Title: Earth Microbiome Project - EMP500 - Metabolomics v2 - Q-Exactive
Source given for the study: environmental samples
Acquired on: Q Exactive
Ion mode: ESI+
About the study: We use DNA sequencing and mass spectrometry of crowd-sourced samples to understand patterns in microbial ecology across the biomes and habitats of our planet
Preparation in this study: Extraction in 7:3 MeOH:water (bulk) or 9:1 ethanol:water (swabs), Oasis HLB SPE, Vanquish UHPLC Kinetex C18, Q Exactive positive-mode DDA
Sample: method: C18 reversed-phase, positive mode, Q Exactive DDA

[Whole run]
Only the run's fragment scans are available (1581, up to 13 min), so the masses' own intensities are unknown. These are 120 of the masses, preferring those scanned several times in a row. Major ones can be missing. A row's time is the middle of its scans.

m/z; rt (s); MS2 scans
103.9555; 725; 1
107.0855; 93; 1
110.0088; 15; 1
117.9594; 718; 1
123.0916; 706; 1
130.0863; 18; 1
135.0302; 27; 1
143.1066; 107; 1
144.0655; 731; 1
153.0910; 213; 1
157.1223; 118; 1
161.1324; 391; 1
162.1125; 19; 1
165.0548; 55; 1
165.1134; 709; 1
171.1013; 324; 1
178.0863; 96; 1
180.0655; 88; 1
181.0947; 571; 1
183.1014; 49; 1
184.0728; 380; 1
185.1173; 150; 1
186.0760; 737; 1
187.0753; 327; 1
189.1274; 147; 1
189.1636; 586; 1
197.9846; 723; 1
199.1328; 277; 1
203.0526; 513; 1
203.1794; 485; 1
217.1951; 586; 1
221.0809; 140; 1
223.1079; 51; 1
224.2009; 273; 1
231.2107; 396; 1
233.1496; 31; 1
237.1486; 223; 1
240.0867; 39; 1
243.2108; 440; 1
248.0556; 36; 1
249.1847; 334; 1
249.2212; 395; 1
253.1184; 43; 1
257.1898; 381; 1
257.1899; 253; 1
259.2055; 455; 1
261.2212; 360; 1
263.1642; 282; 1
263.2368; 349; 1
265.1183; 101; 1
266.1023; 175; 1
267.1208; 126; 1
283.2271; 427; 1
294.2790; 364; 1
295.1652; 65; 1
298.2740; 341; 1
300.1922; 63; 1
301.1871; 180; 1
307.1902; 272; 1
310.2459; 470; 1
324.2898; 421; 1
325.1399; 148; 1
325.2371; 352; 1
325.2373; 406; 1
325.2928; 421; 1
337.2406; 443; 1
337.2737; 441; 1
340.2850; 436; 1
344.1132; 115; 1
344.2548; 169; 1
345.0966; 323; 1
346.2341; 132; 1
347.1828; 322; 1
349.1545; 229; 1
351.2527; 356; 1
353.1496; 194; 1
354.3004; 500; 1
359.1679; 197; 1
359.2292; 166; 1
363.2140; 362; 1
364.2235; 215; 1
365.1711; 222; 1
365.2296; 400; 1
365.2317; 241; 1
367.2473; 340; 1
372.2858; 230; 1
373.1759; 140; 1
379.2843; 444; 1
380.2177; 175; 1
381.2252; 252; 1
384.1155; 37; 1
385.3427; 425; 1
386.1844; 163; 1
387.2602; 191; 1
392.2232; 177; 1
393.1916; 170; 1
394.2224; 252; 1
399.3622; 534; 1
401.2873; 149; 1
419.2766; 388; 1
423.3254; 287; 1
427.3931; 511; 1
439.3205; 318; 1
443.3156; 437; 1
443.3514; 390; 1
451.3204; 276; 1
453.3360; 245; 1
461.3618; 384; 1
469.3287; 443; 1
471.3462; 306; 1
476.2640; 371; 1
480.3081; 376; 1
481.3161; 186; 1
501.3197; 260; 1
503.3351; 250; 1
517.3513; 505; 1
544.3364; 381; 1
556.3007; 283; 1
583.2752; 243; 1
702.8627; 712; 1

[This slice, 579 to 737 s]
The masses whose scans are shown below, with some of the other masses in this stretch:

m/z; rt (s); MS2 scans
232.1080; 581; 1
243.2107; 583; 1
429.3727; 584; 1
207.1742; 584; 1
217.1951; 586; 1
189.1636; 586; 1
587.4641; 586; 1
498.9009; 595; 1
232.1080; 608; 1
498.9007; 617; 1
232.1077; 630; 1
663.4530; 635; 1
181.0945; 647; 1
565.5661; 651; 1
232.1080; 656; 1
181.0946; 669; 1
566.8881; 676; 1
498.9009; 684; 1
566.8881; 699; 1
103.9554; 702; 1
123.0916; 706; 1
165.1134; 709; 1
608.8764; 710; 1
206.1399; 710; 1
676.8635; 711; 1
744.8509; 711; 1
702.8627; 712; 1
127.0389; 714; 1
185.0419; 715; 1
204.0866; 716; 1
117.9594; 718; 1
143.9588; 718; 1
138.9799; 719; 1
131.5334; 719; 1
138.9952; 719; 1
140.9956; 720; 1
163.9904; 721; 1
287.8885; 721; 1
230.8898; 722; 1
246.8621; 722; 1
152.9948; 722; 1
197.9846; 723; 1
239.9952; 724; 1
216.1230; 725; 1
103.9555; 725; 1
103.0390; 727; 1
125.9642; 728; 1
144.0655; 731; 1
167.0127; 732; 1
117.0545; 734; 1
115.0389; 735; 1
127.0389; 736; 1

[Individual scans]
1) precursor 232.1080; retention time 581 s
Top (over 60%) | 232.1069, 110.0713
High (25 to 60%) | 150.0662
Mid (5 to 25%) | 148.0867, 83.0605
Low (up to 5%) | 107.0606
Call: Ion formula C12H14N3O2+; adduct and structure open. (p = 0.99).
Peak assignments: 83.0605 C4H7N2+ | 107.0606 C6H7N2+ | 110.0713 C5H8N3+ | 148.0867 C8H10N3+ (C4H4O2 lost) | 150.0662 C7H8N3O+ (C5H6O lost) | 232.1069 C12H14N3O2+ (precursor)

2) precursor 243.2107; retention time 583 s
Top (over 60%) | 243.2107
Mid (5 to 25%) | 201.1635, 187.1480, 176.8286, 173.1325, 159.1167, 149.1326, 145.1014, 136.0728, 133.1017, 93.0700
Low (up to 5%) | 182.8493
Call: Ion formula C18H27+; adduct and structure open. (p = 0.96).
Chance of each structure: 5-methyltetracyclo[7.5.3.01,10.04,9]heptadeca-2,7-diene, CC1CC=CC23CCCC4(C=CC12)CCCCC43 as [M+H]+ 11% | 5-(1-oxopropan-2-yl)isolongifol-5-ene, CC(C=O)C1=C2C(C)(C)C3CCC2(C3)C(C)(C)CC1 as [M+H-H2O]+ 4% | C=C(C)C1(C)C2CC3C4CC5CC3C1C(C5)C4C2 as [M+H]+ 3% | not listed 82%
Peak assignments: 93.0700 C7H9+ | 145.1014 C11H13+ (C7H14 lost) | 149.1326 C11H17+ (C7H10 lost) | 159.1167 C12H15+ (C6H12 lost) | 173.1325 C13H17+ (C5H10 lost) | 187.1480 C14H19+ (C4H8 lost) | 201.1635 C15H21+ (C3H6 lost) | 243.2107 C18H27+ (precursor)

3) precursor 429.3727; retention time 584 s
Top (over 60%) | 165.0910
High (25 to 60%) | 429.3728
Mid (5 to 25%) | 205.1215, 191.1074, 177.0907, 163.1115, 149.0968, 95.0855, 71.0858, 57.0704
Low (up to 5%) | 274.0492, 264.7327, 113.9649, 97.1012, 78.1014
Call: Ion formula C29H49O2+; adduct and structure open. (p = 0.98).
Chance of each structure for C29H48O2 [M+H]+: Cc1c(C)c2c(c(C)c1O)CCC(C)(C=CCC(C)CCCC(C)CCCC(C)C)O2 26% | not listed 74%
Peak assignments: 57.0704 C4H9+ | 71.0858 C5H11+ | 95.0855 C7H11+ | 97.1012 C7H13+ | 149.0968 C10H13O+ | 163.1115 C11H15O+ | 165.0910 C10H13O2+ | 177.0907 C11H13O2+ | 191.1074 C12H15O2+ | 205.1215 C13H17O2+ | 429.3728 C29H49O2+ (precursor)

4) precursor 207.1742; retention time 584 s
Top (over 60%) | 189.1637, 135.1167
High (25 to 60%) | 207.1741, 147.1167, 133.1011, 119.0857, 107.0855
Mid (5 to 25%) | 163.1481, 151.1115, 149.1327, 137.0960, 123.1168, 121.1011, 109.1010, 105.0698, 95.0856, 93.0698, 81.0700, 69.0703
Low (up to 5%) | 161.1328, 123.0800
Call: Ion formula C14H23O+; adduct and structure open. (p = 1.00).
Peak assignments: 69.0703 C5H9+ | 81.0700 C6H9+ | 93.0698 C7H9+ | 95.0856 C7H11+ | 105.0698 C8H9+ | 107.0855 C8H11+ | 109.1010 C8H13+ (C6H10O lost) | 119.0857 C9H11+ (C5H12O lost) | 123.0800 C8H11O+ (C6H12 lost) | 123.1168 C9H15+ (C5H8O lost) | 137.0960 C9H13O+ (C5H10 lost) | 149.1327 C11H17+ (C3H6O lost) | 151.1115 C10H15O+ (C4H8 lost) | 161.1328 C12H17+ (C2H6O lost) | 163.1481 C12H19+ (C2H4O lost) | 189.1637 C14H21+ (H2O lost) | 207.1741 C14H23O+ (precursor)

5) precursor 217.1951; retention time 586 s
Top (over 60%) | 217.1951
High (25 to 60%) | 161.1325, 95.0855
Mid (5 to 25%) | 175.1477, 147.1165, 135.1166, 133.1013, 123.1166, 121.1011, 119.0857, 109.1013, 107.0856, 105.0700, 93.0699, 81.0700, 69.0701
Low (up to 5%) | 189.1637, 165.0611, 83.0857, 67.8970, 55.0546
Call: Ion formula C16H25+; adduct and structure open. (p = 1.00).
Peak assignments: 55.0546 C4H7+ | 69.0701 C5H9+ | 81.0700 C6H9+ | 83.0857 C6H11+ | 93.0699 C7H9+ | 95.0855 C7H11+ | 105.0700 C8H9+ | 107.0856 C8H11+ | 109.1013 C8H13+ | 119.0857 C9H11+ (C7H14 lost) | 123.1166 C9H15+ (C7H10 lost) | 161.1325 C12H17+ (C4H8 lost) | 175.1477 C13H19+ (C3H6 lost) | 189.1637 C14H21+ (C2H4 lost) | 217.1951 C16H25+ (precursor)

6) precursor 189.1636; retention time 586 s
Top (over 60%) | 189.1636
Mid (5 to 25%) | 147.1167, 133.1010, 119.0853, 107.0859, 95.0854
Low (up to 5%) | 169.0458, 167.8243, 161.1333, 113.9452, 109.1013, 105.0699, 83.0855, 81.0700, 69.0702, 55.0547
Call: Ion formula C14H21+; adduct and structure open. (p = 1.00).
Peak assignments: 55.0547 C4H7+ | 69.0702 C5H9+ | 81.0700 C6H9+ | 83.0855 C6H11+ | 95.0854 C7H11+ (C7H10 lost) | 105.0699 C8H9+ (C6H12 lost) | 107.0859 C8H11+ (C6H10 lost) | 109.1013 C8H13+ (C6H8 lost) | 119.0853 C9H11+ (C5H10 lost) | 161.1333 C12H17+ (C2H4 lost) | 189.1636 C14H21+ (precursor)

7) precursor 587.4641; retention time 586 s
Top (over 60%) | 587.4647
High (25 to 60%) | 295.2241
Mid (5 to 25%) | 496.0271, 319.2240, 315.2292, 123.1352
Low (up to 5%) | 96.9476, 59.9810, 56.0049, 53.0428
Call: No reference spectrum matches. Tentative formulas, best first: C35H64NaO5+, score 0.10.

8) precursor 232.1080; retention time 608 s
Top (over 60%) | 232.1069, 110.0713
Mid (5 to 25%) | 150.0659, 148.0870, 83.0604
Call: Ion formula C12H14N3O2+; adduct and structure open. (p = 0.99).
Peak assignments: 83.0604 C4H7N2+ | 110.0713 C5H8N3+ | 148.0870 C8H10N3+ (C4H4O2 lost) | 150.0659 C7H8N3O+ (C5H6O lost) | 232.1069 C12H14N3O2+ (precursor)

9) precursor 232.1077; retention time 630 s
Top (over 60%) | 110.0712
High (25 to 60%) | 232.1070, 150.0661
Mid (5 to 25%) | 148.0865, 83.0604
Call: Ion formula C12H14N3O2+; adduct and structure open. (p = 0.99).
Peak assignments: 83.0604 C4H7N2+ | 110.0712 C5H8N3+ | 148.0865 C8H10N3+ (C4H4O2 lost) | 150.0661 C7H8N3O+ (C5H6O lost) | 232.1070 C12H14N3O2+ (precursor)

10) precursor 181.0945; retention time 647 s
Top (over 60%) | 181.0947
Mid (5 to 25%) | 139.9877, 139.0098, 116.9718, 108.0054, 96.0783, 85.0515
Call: Likely formula C7H14N2O2 ([M+Na]+, ion C7H14N2NaO2+). (p = 0.94).
Chance of each structure for C7H14N2O2 [M+Na]+: N-(diethylcarbamoyl)acetamide, CCN(CC)C(=O)NC(C)=O 27% | not listed 73%
Peak assignments: 96.0783 C4H11NNa+ (C3H3NO2 lost) | 108.0054 C3H3NNaO2+ (C4H11N lost) | 181.0947 C7H14N2NaO2+ (precursor)

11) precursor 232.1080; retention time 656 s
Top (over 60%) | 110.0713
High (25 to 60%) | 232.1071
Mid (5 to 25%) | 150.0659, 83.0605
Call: Ion formula C12H14N3O2+; adduct and structure open. (p = 0.99).
Peak assignments: 83.0605 C4H7N2+ | 110.0713 C5H8N3+ | 150.0659 C7H8N3O+ (C5H6O lost) | 232.1071 C12H14N3O2+ (precursor)

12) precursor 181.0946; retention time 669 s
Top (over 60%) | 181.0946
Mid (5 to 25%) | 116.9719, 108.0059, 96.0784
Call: Likely formula C7H14N2O2 ([M+Na]+, ion C7H14N2NaO2+). (p = 0.97).
Chance of each structure for C7H14N2O2 [M+Na]+: N-(diethylcarbamoyl)acetamide, CCN(CC)C(=O)NC(C)=O 28% | not listed 72%
Peak assignments: 96.0784 C4H11NNa+ (C3H3NO2 lost) | 108.0059 C3H3NNaO2+ (C4H11N lost) | 181.0946 C7H14N2NaO2+ (precursor)

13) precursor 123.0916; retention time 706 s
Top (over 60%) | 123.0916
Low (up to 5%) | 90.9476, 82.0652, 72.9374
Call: Ion formula C7H11N2+; adduct and structure open. (p = 1.00).
Peak assignments: 82.0652 C5H8N+ (C2H3N lost) | 123.0916 C7H11N2+ (precursor)

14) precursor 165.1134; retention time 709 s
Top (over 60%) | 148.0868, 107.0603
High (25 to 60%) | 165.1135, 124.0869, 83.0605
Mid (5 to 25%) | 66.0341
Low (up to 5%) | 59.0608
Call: Ion formula C8H13N4+; adduct and structure open. (p = 1.00).
Peak assignments: 59.0608 C2H7N2+ | 66.0341 C4H4N+ (C4H9N3 lost) | 83.0605 C4H7N2+ (C4H6N2 lost) | 107.0603 C6H7N2+ (C2H6N2 lost) | 124.0869 C6H10N3+ (C2H3N lost) | 148.0868 C8H10N3+ (NH3 lost) | 165.1135 C8H13N4+ (precursor)

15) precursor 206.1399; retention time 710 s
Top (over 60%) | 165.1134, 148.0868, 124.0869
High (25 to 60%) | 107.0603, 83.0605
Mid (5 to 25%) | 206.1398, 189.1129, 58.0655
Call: Ion formula C10H16N5+; adduct and structure open. (p = 1.00).
Peak assignments: 58.0655 C3H8N+ | 83.0605 C4H7N2+ | 107.0603 C6H7N2+ (C4H9N3 lost) | 124.0869 C6H10N3+ (C4H6N2 lost) | 148.0868 C8H10N3+ (C2H6N2 lost) | 165.1134 C8H13N4+ (C2H3N lost) | 189.1129 C10H13N4+ (NH3 lost) | 206.1398 C10H16N5+ (precursor)

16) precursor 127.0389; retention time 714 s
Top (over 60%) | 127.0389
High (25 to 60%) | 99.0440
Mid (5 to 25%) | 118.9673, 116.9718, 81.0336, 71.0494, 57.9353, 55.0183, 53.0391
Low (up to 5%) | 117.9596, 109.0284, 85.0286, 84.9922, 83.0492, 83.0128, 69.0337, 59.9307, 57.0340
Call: Ion formula C6H7O3+; adduct and structure open. (p = 1.00).
Peak assignments: 53.0391 C4H5+ (C2H2O3 lost) | 55.0183 C3H3O+ (C3H4O2 lost) | 57.0340 C3H5O+ (C3H2O2 lost) | 69.0337 C4H5O+ (C2H2O2 lost) | 71.0494 C4H7O+ (C2O2 lost) | 81.0336 C5H5O+ (CH2O2 lost) | 83.0128 C4H3O2+ (C2H4O lost) | 83.0492 C5H7O+ (CO2 lost) | 84.9922 C3HO3+ (C3H6 lost) | 85.0286 C4H5O2+ (C2H2O lost) | 99.0440 C5H7O2+ (CO lost) | 109.0284 C6H5O2+ (H2O lost) | 127.0389 C6H7O3+ (precursor)

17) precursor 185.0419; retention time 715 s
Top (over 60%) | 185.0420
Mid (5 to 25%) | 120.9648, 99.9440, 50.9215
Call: Best ion formula, uncertain: C12H9S+.

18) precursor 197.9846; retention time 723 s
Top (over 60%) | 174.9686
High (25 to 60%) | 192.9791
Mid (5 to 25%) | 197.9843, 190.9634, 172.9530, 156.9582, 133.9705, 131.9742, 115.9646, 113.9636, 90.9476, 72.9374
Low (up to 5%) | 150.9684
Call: Reads as inorganic or metal-containing ion. (p = 0.80)

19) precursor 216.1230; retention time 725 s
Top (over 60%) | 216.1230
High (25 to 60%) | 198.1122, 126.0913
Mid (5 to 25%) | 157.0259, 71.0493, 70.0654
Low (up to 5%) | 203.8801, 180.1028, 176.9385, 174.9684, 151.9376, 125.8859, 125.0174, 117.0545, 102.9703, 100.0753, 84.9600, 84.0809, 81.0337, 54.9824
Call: Ion formula C10H18NO4+; adduct and structure open. (p = 1.00).
Peak assignments: 70.0654 C4H8N+ | 71.0493 C4H7O+ | 81.0337 C5H5O+ | 84.0809 C5H10N+ | 100.0753 C5H10NO+ | 117.0545 C5H9O3+ (C5H9NO lost) | 126.0913 C7H12NO+ (C3H6O3 lost) | 180.1028 C10H14NO2+ (2 H2O lost) | 198.1122 C10H16NO3+ (H2O lost) | 216.1230 C10H18NO4+ (precursor)

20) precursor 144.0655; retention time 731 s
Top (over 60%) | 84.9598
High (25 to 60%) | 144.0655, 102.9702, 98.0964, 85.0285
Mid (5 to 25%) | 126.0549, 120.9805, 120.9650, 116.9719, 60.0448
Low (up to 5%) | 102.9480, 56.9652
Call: Ion formula C6H10NO3+; adduct and structure open. A better scan would help confirm this. Much of the strong signal is not assigned to this ion.

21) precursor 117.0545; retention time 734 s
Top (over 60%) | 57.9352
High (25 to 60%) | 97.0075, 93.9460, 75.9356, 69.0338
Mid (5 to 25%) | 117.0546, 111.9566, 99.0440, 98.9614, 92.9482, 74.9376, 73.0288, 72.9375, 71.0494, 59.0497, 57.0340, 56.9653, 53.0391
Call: Likely formula C5H8O3 ([M+H]+, ion C5H9O3+).

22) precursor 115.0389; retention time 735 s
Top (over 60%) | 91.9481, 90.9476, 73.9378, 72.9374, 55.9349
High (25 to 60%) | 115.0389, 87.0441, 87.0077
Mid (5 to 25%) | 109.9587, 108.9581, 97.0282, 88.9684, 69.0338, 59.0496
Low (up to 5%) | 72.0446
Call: Best ion formula, uncertain: C5H7O3+. This spectrum alone may not be enough to confirm it. Much of the strong signal is not assigned to this ion.

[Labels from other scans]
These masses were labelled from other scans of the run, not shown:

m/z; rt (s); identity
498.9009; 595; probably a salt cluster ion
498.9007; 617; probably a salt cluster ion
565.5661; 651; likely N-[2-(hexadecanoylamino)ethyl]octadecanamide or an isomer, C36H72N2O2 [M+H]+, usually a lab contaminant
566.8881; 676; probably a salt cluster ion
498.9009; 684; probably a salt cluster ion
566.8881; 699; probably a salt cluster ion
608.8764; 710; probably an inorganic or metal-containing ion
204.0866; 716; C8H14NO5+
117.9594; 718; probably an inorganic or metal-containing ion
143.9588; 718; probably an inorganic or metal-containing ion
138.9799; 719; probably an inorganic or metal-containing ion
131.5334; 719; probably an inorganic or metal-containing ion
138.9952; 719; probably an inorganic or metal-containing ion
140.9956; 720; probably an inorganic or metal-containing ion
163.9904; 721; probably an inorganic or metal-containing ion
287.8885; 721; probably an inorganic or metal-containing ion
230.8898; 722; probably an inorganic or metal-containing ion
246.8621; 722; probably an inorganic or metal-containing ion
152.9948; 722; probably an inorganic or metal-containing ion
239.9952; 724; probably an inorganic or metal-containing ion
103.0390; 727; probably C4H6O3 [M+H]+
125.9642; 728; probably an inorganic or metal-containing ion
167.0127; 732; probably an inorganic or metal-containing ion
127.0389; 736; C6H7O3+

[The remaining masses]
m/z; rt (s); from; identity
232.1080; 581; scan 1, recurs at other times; C12H14N3O2+ (perhaps background, or a peak's tail)
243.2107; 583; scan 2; C18H27+
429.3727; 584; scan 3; C29H49O2+
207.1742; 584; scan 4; C14H23O+
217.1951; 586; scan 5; C16H25+
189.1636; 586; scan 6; C14H21+
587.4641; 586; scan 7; not assigned
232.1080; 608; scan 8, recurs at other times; C12H14N3O2+ (perhaps background, or a peak's tail)
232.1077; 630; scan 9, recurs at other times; C12H14N3O2+ (perhaps background, or a peak's tail)
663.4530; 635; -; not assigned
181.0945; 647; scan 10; probably C7H14N2O2 [M+Na]+
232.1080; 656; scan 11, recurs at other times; C12H14N3O2+ (perhaps background, or a peak's tail)
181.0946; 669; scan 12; probably C7H14N2O2 [M+Na]+
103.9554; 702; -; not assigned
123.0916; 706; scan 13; C7H11N2+
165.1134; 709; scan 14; C8H13N4+
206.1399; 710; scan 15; C10H16N5+
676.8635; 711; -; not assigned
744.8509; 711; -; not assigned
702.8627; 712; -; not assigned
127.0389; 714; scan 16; C6H7O3+
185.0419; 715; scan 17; tentatively C12H9S+
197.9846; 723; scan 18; probably an inorganic or metal-containing ion
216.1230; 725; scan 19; C10H18NO4+
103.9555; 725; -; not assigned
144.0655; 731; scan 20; probably C6H10NO3+ (the spectrum may be mixed)
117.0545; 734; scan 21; probably C5H8O3 [M+H]+
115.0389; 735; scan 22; tentatively C5H7O3+ (the spectrum may be mixed)